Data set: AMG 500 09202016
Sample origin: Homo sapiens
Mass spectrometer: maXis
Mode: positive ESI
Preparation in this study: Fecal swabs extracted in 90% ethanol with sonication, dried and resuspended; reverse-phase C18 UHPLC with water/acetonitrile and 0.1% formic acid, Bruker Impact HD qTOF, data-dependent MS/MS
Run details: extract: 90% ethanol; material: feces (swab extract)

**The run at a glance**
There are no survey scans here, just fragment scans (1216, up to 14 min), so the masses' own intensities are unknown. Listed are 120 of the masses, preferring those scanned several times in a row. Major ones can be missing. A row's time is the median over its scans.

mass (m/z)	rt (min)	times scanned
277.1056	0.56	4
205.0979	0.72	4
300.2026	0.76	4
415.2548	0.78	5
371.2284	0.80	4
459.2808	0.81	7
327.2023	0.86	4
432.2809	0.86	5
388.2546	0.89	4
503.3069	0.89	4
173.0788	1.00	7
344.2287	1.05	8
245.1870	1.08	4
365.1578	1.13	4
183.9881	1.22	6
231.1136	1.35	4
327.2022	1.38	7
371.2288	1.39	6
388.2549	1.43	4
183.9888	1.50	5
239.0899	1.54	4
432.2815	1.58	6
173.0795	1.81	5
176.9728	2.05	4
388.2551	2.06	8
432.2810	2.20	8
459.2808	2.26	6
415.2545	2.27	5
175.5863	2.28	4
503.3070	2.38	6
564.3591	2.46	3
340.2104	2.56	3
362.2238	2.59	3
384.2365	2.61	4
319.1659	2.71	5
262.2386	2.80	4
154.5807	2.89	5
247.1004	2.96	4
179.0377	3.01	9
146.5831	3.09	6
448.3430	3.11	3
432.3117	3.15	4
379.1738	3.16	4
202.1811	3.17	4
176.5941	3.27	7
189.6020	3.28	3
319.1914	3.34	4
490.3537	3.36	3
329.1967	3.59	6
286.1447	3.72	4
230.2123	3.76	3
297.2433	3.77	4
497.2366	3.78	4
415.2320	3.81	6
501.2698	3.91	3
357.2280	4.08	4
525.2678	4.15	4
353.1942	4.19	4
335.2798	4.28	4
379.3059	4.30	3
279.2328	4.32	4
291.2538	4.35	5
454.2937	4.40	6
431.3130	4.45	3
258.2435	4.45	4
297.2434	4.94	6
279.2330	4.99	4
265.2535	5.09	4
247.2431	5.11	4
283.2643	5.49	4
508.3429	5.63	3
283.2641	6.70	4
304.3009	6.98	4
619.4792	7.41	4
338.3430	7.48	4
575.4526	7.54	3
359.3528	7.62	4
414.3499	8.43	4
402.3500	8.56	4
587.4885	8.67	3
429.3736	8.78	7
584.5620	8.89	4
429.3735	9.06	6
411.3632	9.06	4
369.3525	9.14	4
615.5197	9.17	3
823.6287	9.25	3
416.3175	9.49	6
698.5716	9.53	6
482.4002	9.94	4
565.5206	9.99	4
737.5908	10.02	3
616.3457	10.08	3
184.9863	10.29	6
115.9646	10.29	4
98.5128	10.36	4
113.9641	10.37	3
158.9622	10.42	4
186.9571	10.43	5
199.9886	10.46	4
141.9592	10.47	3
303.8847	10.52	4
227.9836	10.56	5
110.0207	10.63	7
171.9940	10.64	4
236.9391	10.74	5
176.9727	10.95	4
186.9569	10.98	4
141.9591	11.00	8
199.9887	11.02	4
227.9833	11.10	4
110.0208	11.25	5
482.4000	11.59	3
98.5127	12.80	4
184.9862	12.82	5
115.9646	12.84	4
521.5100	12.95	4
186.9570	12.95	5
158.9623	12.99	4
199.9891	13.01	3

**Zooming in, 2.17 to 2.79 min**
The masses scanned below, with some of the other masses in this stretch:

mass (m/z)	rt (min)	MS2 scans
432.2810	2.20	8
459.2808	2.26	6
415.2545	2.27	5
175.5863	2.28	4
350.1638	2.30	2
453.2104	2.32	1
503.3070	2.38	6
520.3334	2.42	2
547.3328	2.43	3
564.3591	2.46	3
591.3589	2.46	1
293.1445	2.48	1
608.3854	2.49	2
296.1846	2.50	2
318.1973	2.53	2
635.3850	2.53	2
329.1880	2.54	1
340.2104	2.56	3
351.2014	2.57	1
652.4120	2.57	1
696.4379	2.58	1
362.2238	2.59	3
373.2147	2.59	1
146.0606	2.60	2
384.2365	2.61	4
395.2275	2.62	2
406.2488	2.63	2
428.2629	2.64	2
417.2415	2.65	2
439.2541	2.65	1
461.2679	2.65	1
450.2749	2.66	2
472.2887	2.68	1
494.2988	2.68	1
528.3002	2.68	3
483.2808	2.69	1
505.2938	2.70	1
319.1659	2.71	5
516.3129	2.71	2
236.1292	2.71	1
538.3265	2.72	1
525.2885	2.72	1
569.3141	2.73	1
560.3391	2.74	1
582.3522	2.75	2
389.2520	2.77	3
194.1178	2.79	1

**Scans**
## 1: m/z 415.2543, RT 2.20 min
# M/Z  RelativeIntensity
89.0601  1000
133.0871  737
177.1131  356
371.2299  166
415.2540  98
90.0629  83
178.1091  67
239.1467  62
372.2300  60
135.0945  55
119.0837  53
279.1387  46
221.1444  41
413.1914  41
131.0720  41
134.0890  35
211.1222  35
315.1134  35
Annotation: [M+H]+ of C18H38O10, probably Nonaethylene glycol, OCCOCCOCCOCCOCCOCCOCCOCCOCCO. Confidence 0.90. Likely class: Organooxygen compounds. This scan alone may not settle the call.
Fragment ions:
- 89.0601 = C4H9O2+ from *CCOCCO
- 133.0871 = C6H13O3+ from *CCOCCOCCO
- 177.1131 = C8H17O4+ from *CCOCCOCCOCCO
- 371.2299 = C16H35O9+ (loss of C2H4O)
- 415.2540 = C18H39O10+ precursor
Possible structures for C18H38O10 [M+H]+ (probability):
- Nonaethylene glycol, OCCOCCOCCOCCOCCOCCOCCOCCOCCO: 0.90
- other: 0.10

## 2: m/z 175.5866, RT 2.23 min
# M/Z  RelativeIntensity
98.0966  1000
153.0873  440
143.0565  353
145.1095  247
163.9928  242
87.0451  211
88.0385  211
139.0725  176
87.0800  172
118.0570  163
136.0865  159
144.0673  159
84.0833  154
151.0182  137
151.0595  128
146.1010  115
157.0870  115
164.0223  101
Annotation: Not annotated.

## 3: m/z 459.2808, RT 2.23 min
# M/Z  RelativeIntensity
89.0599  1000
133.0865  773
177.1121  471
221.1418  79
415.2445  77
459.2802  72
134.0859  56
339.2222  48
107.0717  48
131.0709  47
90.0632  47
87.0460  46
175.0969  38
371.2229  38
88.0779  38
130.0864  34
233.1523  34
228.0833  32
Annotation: [M+H]+ of C20H42O11, probably decaethylene glycol, OCCOCCOCCOCCOCCOCCOCCOCCOCCOCCO. Confidence 0.87. Likely class: Organooxygen compounds.
Fragment ions:
- 89.0599 = C4H9O2+ from *CCOCCO
- 131.0709 = C6H11O3+
- 133.0865 = C6H13O3+ from *CCOCCOCCO
- 177.1121 = C8H17O4+ from *CCOCCOCCOCCO
- 459.2802 = C20H43O11+ precursor
Possible structures for C20H42O11 [M+H]+ (probability):
- decaethylene glycol, OCCOCCOCCOCCOCCOCCOCCOCCOCCOCCO: 0.87
- other: 0.13

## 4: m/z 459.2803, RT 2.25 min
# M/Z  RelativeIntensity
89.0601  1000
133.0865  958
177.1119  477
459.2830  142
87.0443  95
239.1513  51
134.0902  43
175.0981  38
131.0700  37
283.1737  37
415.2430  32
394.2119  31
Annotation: Formula C20H42O11, ion [M+H]+. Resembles decaethylene glycol (OCCOCCOCCOCCOCCOCCOCCOCCOCCOCCO) but not peak for peak; possibly an isomer. (Organooxygen compounds).
Fragment ions:
- 87.0443 = C4H7O2+
- 89.0601 = C4H9O2+
- 131.0700 = C6H11O3+
- 133.0865 = C6H13O3+
- 175.0981 = C8H15O4+
- 177.1119 = C8H17O4+
- 459.2830 = C20H43O11+ precursor

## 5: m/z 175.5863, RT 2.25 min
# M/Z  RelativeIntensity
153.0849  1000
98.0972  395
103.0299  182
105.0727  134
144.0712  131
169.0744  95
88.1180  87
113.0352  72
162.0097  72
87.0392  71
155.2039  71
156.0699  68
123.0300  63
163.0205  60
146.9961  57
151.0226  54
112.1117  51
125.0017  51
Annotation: Unknown.

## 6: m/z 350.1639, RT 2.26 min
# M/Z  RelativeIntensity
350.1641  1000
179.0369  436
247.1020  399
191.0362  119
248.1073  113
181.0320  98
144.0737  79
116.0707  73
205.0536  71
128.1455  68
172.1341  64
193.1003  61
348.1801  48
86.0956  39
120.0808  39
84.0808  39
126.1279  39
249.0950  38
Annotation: Likely formula C18H24ClN3O2 ([M+H]+, ion C18H25ClN3O2+).

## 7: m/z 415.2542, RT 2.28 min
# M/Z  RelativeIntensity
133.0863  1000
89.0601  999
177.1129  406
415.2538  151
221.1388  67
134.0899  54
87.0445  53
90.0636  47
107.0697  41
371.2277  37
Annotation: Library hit: Nonaethylene glycol; C18H38O10; [M+H]+; OCCOCCOCCOCCOCCOCCOCCOCCOCCO. Stereochemistry is not determined. Class: Organic oxygen compounds > Organooxygen compounds.
Fragment ions:
- 87.0445 = C4H7O2+
- 89.0601 = C4H9O2+ from *CCOCCO
- 107.0697 = C4H11O3+ from *OCCOCCO
- 133.0863 = C6H13O3+ from *CCOCCOCCO
- 177.1129 = C8H17O4+ from *CCOCCOCCOCCO
- 221.1388 = C10H21O5+ from *CCOCCOCCOCCOCCO
- 371.2277 = C16H35O9+ (loss of C2H4O)
- 415.2538 = C18H39O10+ precursor

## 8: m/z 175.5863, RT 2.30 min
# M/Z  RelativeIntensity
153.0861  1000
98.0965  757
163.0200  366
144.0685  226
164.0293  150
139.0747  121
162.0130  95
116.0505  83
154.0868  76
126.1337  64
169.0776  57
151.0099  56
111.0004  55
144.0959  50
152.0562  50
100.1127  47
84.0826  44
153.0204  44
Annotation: Not annotated.

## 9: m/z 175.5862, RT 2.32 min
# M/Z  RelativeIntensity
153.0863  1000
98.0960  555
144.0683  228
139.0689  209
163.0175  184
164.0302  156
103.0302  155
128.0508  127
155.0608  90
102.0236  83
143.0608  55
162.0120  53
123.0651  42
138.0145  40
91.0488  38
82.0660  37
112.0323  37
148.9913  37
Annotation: Unassigned.

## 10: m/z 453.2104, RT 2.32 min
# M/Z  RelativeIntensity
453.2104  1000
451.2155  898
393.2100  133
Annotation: Appears at about the same time as scan 1, and the two masses fit one molecule, C18H38O10, as [M+H]+ there and [M+K]+ here. That would make the ion C18H38KO10+.

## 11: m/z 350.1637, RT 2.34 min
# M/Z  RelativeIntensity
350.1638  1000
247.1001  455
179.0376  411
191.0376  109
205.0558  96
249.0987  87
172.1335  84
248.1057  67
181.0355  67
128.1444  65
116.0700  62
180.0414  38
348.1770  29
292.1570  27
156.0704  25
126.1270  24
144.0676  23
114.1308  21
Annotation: Likely formula C18H24ClN3O2 ([M+H]+, ion C18H25ClN3O2+). Confidence 0.98. Likely class: Quinolines and derivatives.
Fragment ions:
- 128.1444 = C8H18N+
- 172.1335 = C9H18NO2+
- 179.0376 = C9H8ClN2+
- 191.0376 = C10H8ClN2+
- 247.1001 = C14H16ClN2+
- 292.1570 = C16H23ClN3+ (loss of C2H2O2)
- 350.1638 = C18H25ClN3O2+ precursor
Possible structures for C18H24ClN3O2 [M+H]+ (probability):
- CCN(CCCC(C)Nc1ccnc2cc(Cl)ccc12)CC(=O)O (in silico): 0.22
- other: 0.78

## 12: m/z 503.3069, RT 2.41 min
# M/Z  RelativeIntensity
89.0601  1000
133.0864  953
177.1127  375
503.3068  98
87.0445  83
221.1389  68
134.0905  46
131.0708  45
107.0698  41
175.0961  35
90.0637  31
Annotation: [M+H]+ of undecaethylene glycol (C22H46O12); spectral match. OCCOCCOCCOCCOCCOCCOCCOCCOCCOCCOCCO.
Fragment ions:
- 87.0445 = C4H7O2+
- 89.0601 = C4H9O2+ from *CCOCCO
- 107.0698 = C4H11O3+ from *OCCOCCO
- 131.0708 = C6H11O3+
- 133.0864 = C6H13O3+ from *CCOCCOCCO
- 175.0961 = C8H15O4+
- 177.1127 = C8H17O4+ from *CCOCCOCCOCCO
- 221.1389 = C10H21O5+ from *CCOCCOCCOCCOCCO
- 503.3068 = C22H47O12+ precursor

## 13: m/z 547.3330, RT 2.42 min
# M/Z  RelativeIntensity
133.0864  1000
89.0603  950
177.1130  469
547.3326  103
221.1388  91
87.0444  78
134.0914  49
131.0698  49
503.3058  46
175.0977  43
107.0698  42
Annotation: [M+H]+ of C24H50O13, probably dodecaethylene glycol, OCCOCCOCCOCCOCCOCCOCCOCCOCCOCCOCCOCCO. Confidence 0.70.
Fragment ions:
- 87.0444 = C4H7O2+
- 89.0603 = C4H9O2+ from *CCOCCO
- 107.0698 = C4H11O3+ from *OCCOCCO
- 131.0698 = C6H11O3+
- 133.0864 = C6H13O3+ from *CCOCCOCCO
- 175.0977 = C8H15O4+
- 177.1130 = C8H17O4+ from *CCOCCOCCOCCO
- 221.1388 = C10H21O5+ from *CCOCCOCCOCCOCCO
- 503.3058 = C22H47O12+ (loss of C2H4O)
- 547.3326 = C24H51O13+ precursor
Possible structures for C24H50O13 [M+H]+ (probability):
- dodecaethylene glycol, OCCOCCOCCOCCOCCOCCOCCOCCOCCOCCOCCOCCO: 0.70
- other: 0.30

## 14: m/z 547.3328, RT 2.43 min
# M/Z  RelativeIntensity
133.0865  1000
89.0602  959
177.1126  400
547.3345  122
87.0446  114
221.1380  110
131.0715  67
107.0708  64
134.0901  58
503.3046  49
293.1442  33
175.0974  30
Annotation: [M+H]+ of C24H50O13, probably dodecaethylene glycol, OCCOCCOCCOCCOCCOCCOCCOCCOCCOCCOCCOCCO. Confidence 0.70. Likely class: Organooxygen compounds.
Fragment ions:
- 87.0446 = C4H7O2+
- 89.0602 = C4H9O2+ from *CCOCCO
- 107.0708 = C4H11O3+ from *OCCOCCO
- 131.0715 = C6H11O3+
- 133.0865 = C6H13O3+ from *CCOCCOCCO
- 177.1126 = C8H17O4+ from *CCOCCOCCOCCO
- 221.1380 = C10H21O5+ from *CCOCCOCCOCCOCCO
- 547.3345 = C24H51O13+ precursor
Possible structures for C24H50O13 [M+H]+ (probability):
- dodecaethylene glycol, OCCOCCOCCOCCOCCOCCOCCOCCOCCOCCOCCOCCO: 0.70
- other: 0.30

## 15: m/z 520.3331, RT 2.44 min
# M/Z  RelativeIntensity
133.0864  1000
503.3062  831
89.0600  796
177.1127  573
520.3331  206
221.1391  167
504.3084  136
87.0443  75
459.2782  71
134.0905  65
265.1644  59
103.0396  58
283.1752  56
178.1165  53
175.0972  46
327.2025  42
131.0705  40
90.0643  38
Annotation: Comes out with scan 12, and the two masses fit one molecule, C22H46O12, as [M+H]+ there and [M+NH4]+ here. Formula C22H46O12, ion [M+NH4]+. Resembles undecaethylene glycol (OCCOCCOCCOCCOCCOCCOCCOCCOCCOCCOCCO) but not peak for peak; possibly an isomer. Class: Organooxygen compounds.
Fragment ions:
- 87.0443 = C4H7O2+
- 89.0600 = C4H9O2+
- 131.0705 = C6H11O3+
- 133.0864 = C6H13O3+
- 175.0972 = C8H15O4+
- 177.1127 = C8H17O4+
- 221.1391 = C10H21O5+
- 503.3062 = C22H47O12+ (loss of NH3)
- 520.3331 = C22H50NO12+ precursor

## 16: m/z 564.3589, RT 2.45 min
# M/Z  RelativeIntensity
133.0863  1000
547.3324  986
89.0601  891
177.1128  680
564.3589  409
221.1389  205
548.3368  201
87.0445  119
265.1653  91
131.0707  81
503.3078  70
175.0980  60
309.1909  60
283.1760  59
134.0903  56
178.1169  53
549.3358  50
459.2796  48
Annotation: Appears at about the same time as scan 13, and together they fit one molecule, C24H50O13, as [M+H]+ there and [M+NH4]+ here. [M+NH4]+ of C24H50O13. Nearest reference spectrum dodecaethylene glycol, C(COCCOCCOCCOCCOCCOCCOCCOCCOCCO)OCCOCCO; the fit is partial, so an isomer is as likely.
Fragment ions:
- 87.0445 = C4H7O2+
- 89.0601 = C4H9O2+
- 131.0707 = C6H11O3+
- 133.0863 = C6H13O3+
- 175.0980 = C8H15O4+
- 177.1128 = C8H17O4+
- 221.1389 = C10H21O5+
- 265.1653 = C12H25O6+
- 309.1909 = C14H29O7+
- 547.3324 = C24H51O13+ (loss of NH3)
- 564.3589 = C24H54NO13+ precursor

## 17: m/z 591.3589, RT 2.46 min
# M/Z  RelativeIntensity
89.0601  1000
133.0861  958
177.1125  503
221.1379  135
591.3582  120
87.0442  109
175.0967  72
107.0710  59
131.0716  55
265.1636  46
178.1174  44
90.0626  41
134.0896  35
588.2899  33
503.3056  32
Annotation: Putatively HO-PEG13-OH (C26H54O14, [M+H]+): OCCOCCOCCOCCOCCOCCOCCOCCOCCOCCOCCOCCOCCO Regioisomers cannot be ruled out by MS2.
Fragment ions:
- 87.0442 = C4H7O2+
- 89.0601 = C4H9O2+ from *CCOCCO
- 131.0716 = C6H11O3+
- 133.0861 = C6H13O3+ from *CCOCCOCCO
- 175.0967 = C8H15O4+
- 177.1125 = C8H17O4+ from *CCOCCOCCOCCO
- 221.1379 = C10H21O5+ from *CCOCCOCCOCCOCCO
- 591.3582 = C26H55O14+ precursor

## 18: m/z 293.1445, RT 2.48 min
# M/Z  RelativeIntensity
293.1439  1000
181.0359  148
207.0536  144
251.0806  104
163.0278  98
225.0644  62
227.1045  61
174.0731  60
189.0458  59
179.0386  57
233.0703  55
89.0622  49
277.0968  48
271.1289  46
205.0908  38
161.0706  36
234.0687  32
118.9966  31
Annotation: Reads as calcium adduct ion (CaC10H27N3O2S+). Confidence 0.58.

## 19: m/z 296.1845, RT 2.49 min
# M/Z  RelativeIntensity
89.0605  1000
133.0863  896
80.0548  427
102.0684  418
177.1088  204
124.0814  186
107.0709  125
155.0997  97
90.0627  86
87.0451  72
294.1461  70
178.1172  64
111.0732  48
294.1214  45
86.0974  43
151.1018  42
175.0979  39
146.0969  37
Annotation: Ion formula probably C16H26NO4+. The call may need more than this one scan. Confidence 0.56.
Fragment ions:
- 86.0974 = C5H12N+
- 87.0451 = C4H7O2+
- 107.0709 = C4H11O3+

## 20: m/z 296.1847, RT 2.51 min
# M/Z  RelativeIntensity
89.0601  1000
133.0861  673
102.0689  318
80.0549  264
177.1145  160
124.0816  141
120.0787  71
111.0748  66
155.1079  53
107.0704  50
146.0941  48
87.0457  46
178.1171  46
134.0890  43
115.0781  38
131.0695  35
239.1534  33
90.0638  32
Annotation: Small ions: 155.1079 C9H15O2+, 107.0704 C4H11O3+, 89.0601 C4H9O2+. Commonly read as 89.0601 (polyethylene glycol unit), though other structures fit.

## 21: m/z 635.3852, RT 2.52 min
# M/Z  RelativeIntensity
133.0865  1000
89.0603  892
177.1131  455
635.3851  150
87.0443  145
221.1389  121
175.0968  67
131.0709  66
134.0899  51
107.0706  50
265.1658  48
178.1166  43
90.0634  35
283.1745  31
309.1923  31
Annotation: [M+H]+ of C28H58O15, probably HO-PEG14-OH, OCCOCCOCCOCCOCCOCCOCCOCCOCCOCCOCCOCCOCCOCCO. Confidence 0.81. Likely class: Organooxygen compounds.
Fragment ions:
- 87.0443 = C4H7O2+
- 89.0603 = C4H9O2+ from *CCOCCO
- 107.0706 = C4H11O3+ from *OCCOCCO
- 131.0709 = C6H11O3+
- 133.0865 = C6H13O3+ from *CCOCCOCCO
- 175.0968 = C8H15O4+
- 177.1131 = C8H17O4+ from *CCOCCOCCOCCO
- 221.1389 = C10H21O5+ from *CCOCCOCCOCCOCCO
- 265.1658 = C12H25O6+ from *CCOCCOCCOCCOCCOCCO
- 635.3851 = C28H59O15+ precursor
Possible structures for C28H58O15 [M+H]+ (probability):
- HO-PEG14-OH, OCCOCCOCCOCCOCCOCCOCCOCCOCCOCCOCCOCCOCCOCCO: 0.81
- other: 0.19

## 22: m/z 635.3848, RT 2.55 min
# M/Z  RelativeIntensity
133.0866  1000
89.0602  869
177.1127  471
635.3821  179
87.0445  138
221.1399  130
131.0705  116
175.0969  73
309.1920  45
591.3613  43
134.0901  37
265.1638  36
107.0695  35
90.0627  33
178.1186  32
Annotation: [M+H]+ of C28H58O15, probably HO-PEG14-OH, OCCOCCOCCOCCOCCOCCOCCOCCOCCOCCOCCOCCOCCOCCO. Confidence 0.81. Likely class: Organooxygen compounds.
Fragment ions:
- 87.0445 = C4H7O2+
- 89.0602 = C4H9O2+ from *CCOCCO
- 131.0705 = C6H11O3+
- 133.0866 = C6H13O3+ from *CCOCCOCCO
- 175.0969 = C8H15O4+
- 177.1127 = C8H17O4+ from *CCOCCOCCOCCO
- 221.1399 = C10H21O5+ from *CCOCCOCCOCCOCCO
- 309.1920 = C14H29O7+ from *CCOCCOCCOCCOCCOCCOCCO
- 591.3613 = C26H55O14+ (loss of C2H4O)
- 635.3821 = C28H59O15+ precursor
Possible structures for C28H58O15 [M+H]+ (probability):
- HO-PEG14-OH, OCCOCCOCCOCCOCCOCCOCCOCCOCCOCCOCCOCCOCCOCCO: 0.81
- other: 0.19

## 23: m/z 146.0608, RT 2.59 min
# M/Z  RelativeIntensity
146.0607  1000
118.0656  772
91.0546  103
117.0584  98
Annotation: The ion is C9H8NO+. Confidence 1.00.
Fragment ions:
- 91.0546 = C7H7+ (loss of C2HNO)
- 117.0584 = C8H7N+•
- 118.0656 = C8H8N+ (loss of CO)

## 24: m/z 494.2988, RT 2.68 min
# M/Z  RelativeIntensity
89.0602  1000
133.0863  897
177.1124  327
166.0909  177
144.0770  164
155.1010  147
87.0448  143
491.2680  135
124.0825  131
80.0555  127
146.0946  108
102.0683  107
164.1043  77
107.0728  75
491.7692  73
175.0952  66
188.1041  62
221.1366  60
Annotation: Small ions: 144.0770 C5H10N3O2+, 89.0602 C4H9O2+, 87.0448 C4H7O2+. Commonly read as 89.0602 (polyethylene glycol unit), though other structures fit.

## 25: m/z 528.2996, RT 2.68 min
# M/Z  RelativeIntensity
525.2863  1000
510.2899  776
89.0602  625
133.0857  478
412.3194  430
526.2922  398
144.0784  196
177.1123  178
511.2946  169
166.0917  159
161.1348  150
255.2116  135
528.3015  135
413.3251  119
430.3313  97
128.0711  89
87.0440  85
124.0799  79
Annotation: Likely formula C27H45NO7S ([M+H]+, ion C27H46NO7S+). Confidence 0.75. Likely class: Steroids and steroid derivatives.
Fragment ions:
- 87.0440 = C4H7O2+
- 128.0711 = C6H10NO2+
- 255.2116 = C19H27+
- 430.3313 = C27H44NO3+ (loss of H2O4S)
- 510.2899 = C27H44NO6S+ (loss of H2O)
- 528.3015 = C27H46NO7S+ precursor

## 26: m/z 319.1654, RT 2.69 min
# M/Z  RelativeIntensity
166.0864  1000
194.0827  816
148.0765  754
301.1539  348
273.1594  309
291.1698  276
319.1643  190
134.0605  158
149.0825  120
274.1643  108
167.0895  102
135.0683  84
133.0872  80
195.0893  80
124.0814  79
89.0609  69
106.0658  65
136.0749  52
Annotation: Likely formula C17H22N2O4 ([M+H]+, ion C17H23N2O4+). Confidence 0.94.
Fragment ions:
- 106.0658 = C7H8N+
- 134.0605 = C8H8NO+
- 148.0765 = C9H10NO+
- 166.0864 = C9H12NO2+
- 194.0827 = C10H12NO3+
- 273.1594 = C16H21N2O2+ (loss of CH2O2)
- 291.1698 = C16H23N2O3+ (loss of CO)
- 301.1539 = C17H21N2O3+ (loss of H2O)
- 319.1643 = C17H23N2O4+ precursor

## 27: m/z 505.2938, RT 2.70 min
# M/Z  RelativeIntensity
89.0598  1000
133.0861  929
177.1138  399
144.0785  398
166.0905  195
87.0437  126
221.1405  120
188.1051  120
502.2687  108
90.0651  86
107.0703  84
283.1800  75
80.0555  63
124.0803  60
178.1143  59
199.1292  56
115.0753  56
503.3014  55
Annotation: Small ions: 107.0703 C4H11O3+, 89.0598 C4H9O2+, 87.0437 C4H7O2+. Commonly read as 89.0598 (polyethylene glycol unit), though other structures fit.

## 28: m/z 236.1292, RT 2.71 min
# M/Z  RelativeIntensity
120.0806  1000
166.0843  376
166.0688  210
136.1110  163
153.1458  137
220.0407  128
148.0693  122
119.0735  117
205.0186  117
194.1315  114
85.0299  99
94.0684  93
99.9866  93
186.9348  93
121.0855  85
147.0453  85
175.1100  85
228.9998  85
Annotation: Tentatively Phe-C4:0, CCCC(=O)NC(Cc1ccccc1)C(=O)O (C13H17NO3, [M+H]+).

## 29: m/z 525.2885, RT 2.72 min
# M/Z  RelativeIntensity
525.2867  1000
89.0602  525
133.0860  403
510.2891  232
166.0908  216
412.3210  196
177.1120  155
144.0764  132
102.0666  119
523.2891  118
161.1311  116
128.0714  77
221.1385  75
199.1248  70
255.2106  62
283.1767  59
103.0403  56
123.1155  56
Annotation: [M+Na]+ of C22H46O12, probably undecaethylene glycol, OCCOCCOCCOCCOCCOCCOCCOCCOCCOCCOCCO. Confidence 0.79. Likely class: Organooxygen compounds. This ion alone may not settle the call.
Fragment ions:
- 89.0602 = C4H9O2+ from *CCOCCO
- 103.0403 = C4H7O3+
- 133.0860 = C6H13O3+ from *CCOCCOCCO
- 177.1120 = C8H17O4+ from *CCOCCOCCOCCO
- 221.1385 = C10H21O5+ from *CCOCCOCCOCCOCCO
- 283.1767 = C12H27O7+ from *OCCOCCOCCOCCOCCOCCO
- 525.2867 = C22H46NaO12+ precursor

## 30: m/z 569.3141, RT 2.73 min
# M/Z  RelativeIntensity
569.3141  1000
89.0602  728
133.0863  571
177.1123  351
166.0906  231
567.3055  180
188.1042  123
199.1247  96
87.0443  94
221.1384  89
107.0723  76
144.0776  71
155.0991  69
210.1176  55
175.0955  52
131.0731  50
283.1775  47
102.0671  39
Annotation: Likely formula C24H50O13 ([M+Na]+, ion C24H50NaO13+). Confidence 0.75.
Fragment ions:
- 87.0443 = C4H7O2+
- 89.0602 = C4H9O2+
- 133.0863 = C6H13O3+
- 177.1123 = C8H17O4+
- 221.1384 = C10H21O5+
- 283.1775 = C12H27O7+
- 569.3141 = C24H50NaO13+ precursor
Possible structures for C24H50O13 [M+Na]+ (probability):
- dodecaethylene glycol, OCCOCCOCCOCCOCCOCCOCCOCCOCCOCCOCCOCCO: 0.22
- other: 0.78

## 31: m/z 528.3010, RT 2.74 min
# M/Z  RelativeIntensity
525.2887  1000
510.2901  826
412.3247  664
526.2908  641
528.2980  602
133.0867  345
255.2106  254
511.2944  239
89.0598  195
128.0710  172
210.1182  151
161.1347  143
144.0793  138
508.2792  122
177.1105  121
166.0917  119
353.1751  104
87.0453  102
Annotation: Likely formula C27H45NO7S ([M+H]+, ion C27H46NO7S+). Confidence 0.74.
Fragment ions:
- 87.0453 = C4H7O2+
- 128.0710 = C6H10NO2+
- 255.2106 = C19H27+
- 412.3247 = C24H46NO2S+
- 510.2901 = C27H44NO6S+ (loss of H2O)

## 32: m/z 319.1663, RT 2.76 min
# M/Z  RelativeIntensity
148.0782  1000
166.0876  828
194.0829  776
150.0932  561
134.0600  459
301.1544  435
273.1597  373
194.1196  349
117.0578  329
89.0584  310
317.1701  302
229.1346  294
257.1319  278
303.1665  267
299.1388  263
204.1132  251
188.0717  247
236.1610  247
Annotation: Ion formula probably C17H23N2O4+.

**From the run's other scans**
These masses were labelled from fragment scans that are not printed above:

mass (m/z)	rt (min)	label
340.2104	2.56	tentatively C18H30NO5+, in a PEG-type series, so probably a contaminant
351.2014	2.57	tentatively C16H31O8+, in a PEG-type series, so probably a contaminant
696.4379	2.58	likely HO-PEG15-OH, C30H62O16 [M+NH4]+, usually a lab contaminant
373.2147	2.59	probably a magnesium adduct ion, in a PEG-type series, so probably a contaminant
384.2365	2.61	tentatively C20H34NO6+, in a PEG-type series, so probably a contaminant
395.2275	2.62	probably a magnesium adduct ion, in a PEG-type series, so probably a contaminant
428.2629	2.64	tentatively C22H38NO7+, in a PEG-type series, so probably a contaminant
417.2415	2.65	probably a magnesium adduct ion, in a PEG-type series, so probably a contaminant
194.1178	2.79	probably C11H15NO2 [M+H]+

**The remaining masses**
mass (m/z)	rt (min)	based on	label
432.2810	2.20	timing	probably [M+NH4]+ of the molecule that gives 415.2545 (likely Nonaethylene glycol), usually a lab contaminant
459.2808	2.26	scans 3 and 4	likely decaethylene glycol, C20H42O11 [M+H]+, usually a lab contaminant
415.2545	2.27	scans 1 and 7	likely Nonaethylene glycol, C18H38O10 [M+H]+, usually a lab contaminant
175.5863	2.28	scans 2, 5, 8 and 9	unassigned
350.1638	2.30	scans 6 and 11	probably C18H24ClN3O2 [M+H]+
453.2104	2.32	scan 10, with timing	probably [M+K]+ of the molecule that gives 415.2545 (likely Nonaethylene glycol), usually a lab contaminant
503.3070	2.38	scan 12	putatively undecaethylene glycol, C22H46O12 [M+H]+, usually a lab contaminant
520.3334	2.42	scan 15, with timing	probably [M+NH4]+ of the molecule that gives 503.3070 (putatively undecaethylene glycol), usually a lab contaminant
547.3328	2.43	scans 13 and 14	likely dodecaethylene glycol, C24H50O13 [M+H]+, usually a lab contaminant
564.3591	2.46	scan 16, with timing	probably [M+NH4]+ of the molecule that gives 547.3328 (likely dodecaethylene glycol), usually a lab contaminant
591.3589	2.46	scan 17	putatively HO-PEG13-OH, C26H54O14 [M+H]+, usually a lab contaminant
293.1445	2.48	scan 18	probably a calcium adduct ion
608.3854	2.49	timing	probably [M+NH4]+ of the molecule that gives 591.3589 (putatively HO-PEG13-OH), usually a lab contaminant
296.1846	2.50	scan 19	tentatively C16H26NO4+, in a PEG-type series, so probably a contaminant
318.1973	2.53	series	likely a PEG-type polymer or detergent, in a series 44.026 Da apart in neutral mass
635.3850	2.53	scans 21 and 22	likely HO-PEG14-OH, C28H58O15 [M+H]+, usually a lab contaminant
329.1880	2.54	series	likely a PEG-type polymer or detergent, in a series 44.026 Da apart in neutral mass
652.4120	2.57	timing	probably [M+NH4]+ of the molecule that gives 635.3850 (likely HO-PEG14-OH), usually a lab contaminant
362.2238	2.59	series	likely a PEG-type polymer or detergent, in a series 44.026 Da apart in neutral mass
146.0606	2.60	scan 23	C9H8NO+
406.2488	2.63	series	likely a PEG-type polymer or detergent, in a series 44.026 Da apart in neutral mass
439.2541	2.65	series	likely a PEG-type polymer or detergent, in a series 44.026 Da apart in neutral mass
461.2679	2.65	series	likely a PEG-type polymer or detergent, in a series 44.026 Da apart in neutral mass
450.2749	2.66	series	likely a PEG-type polymer or detergent, in a series 44.026 Da apart in neutral mass
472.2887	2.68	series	likely a PEG-type polymer or detergent, in a series 44.026 Da apart in neutral mass
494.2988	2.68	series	likely a PEG-type polymer or detergent, in a series 44.026 Da apart in neutral mass
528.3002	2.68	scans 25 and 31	probably C27H45NO7S [M+H]+
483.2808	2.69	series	likely a PEG-type polymer or detergent, in a series 44.026 Da apart in neutral mass
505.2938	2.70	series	likely a PEG-type polymer or detergent, in a series 44.026 Da apart in neutral mass
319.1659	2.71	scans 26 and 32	probably C17H22N2O4 [M+H]+
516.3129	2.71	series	likely a PEG-type polymer or detergent, in a series 44.026 Da apart in neutral mass
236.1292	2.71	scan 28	tentatively Phe-C4:0, C13H17NO3 [M+H]+
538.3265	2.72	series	likely a PEG-type polymer or detergent, in a series 44.026 Da apart in neutral mass
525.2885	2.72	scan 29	likely undecaethylene glycol, C22H46O12 [M+Na]+, usually a lab contaminant
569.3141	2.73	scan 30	probably C24H50O13 [M+Na]+
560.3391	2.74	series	likely a PEG-type polymer or detergent, in a series 44.026 Da apart in neutral mass
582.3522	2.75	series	likely a PEG-type polymer or detergent, in a series 44.026 Da apart in neutral mass
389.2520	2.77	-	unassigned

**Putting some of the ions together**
- At 2.27 min, 3 masses probably come from one molecule, likely Nonaethylene glycol (C18H38O10), usually a lab contaminant: 415.2545 [M+H]+, 432.2810 [M+NH4]+ and 453.2104 [M+K]+.
- At 2.38 min, 2 masses probably come from one molecule, putatively undecaethylene glycol (C22H46O12), usually a lab contaminant: 503.3070 [M+H]+ and 520.3334 [M+NH4]+.
- At 2.43 min, 2 masses probably come from one molecule, likely dodecaethylene glycol (C24H50O13), usually a lab contaminant: 547.3328 [M+H]+ and 564.3591 [M+NH4]+.
- At 2.46 min, 2 masses probably come from one molecule, putatively HO-PEG13-OH (C26H54O14), usually a lab contaminant: 591.3589 [M+H]+ and 608.3854 [M+NH4]+.
- At 2.53 min, 2 masses probably come from one molecule, likely HO-PEG14-OH (C28H58O15), usually a lab contaminant: 635.3850 [M+H]+ and 652.4120 [M+NH4]+.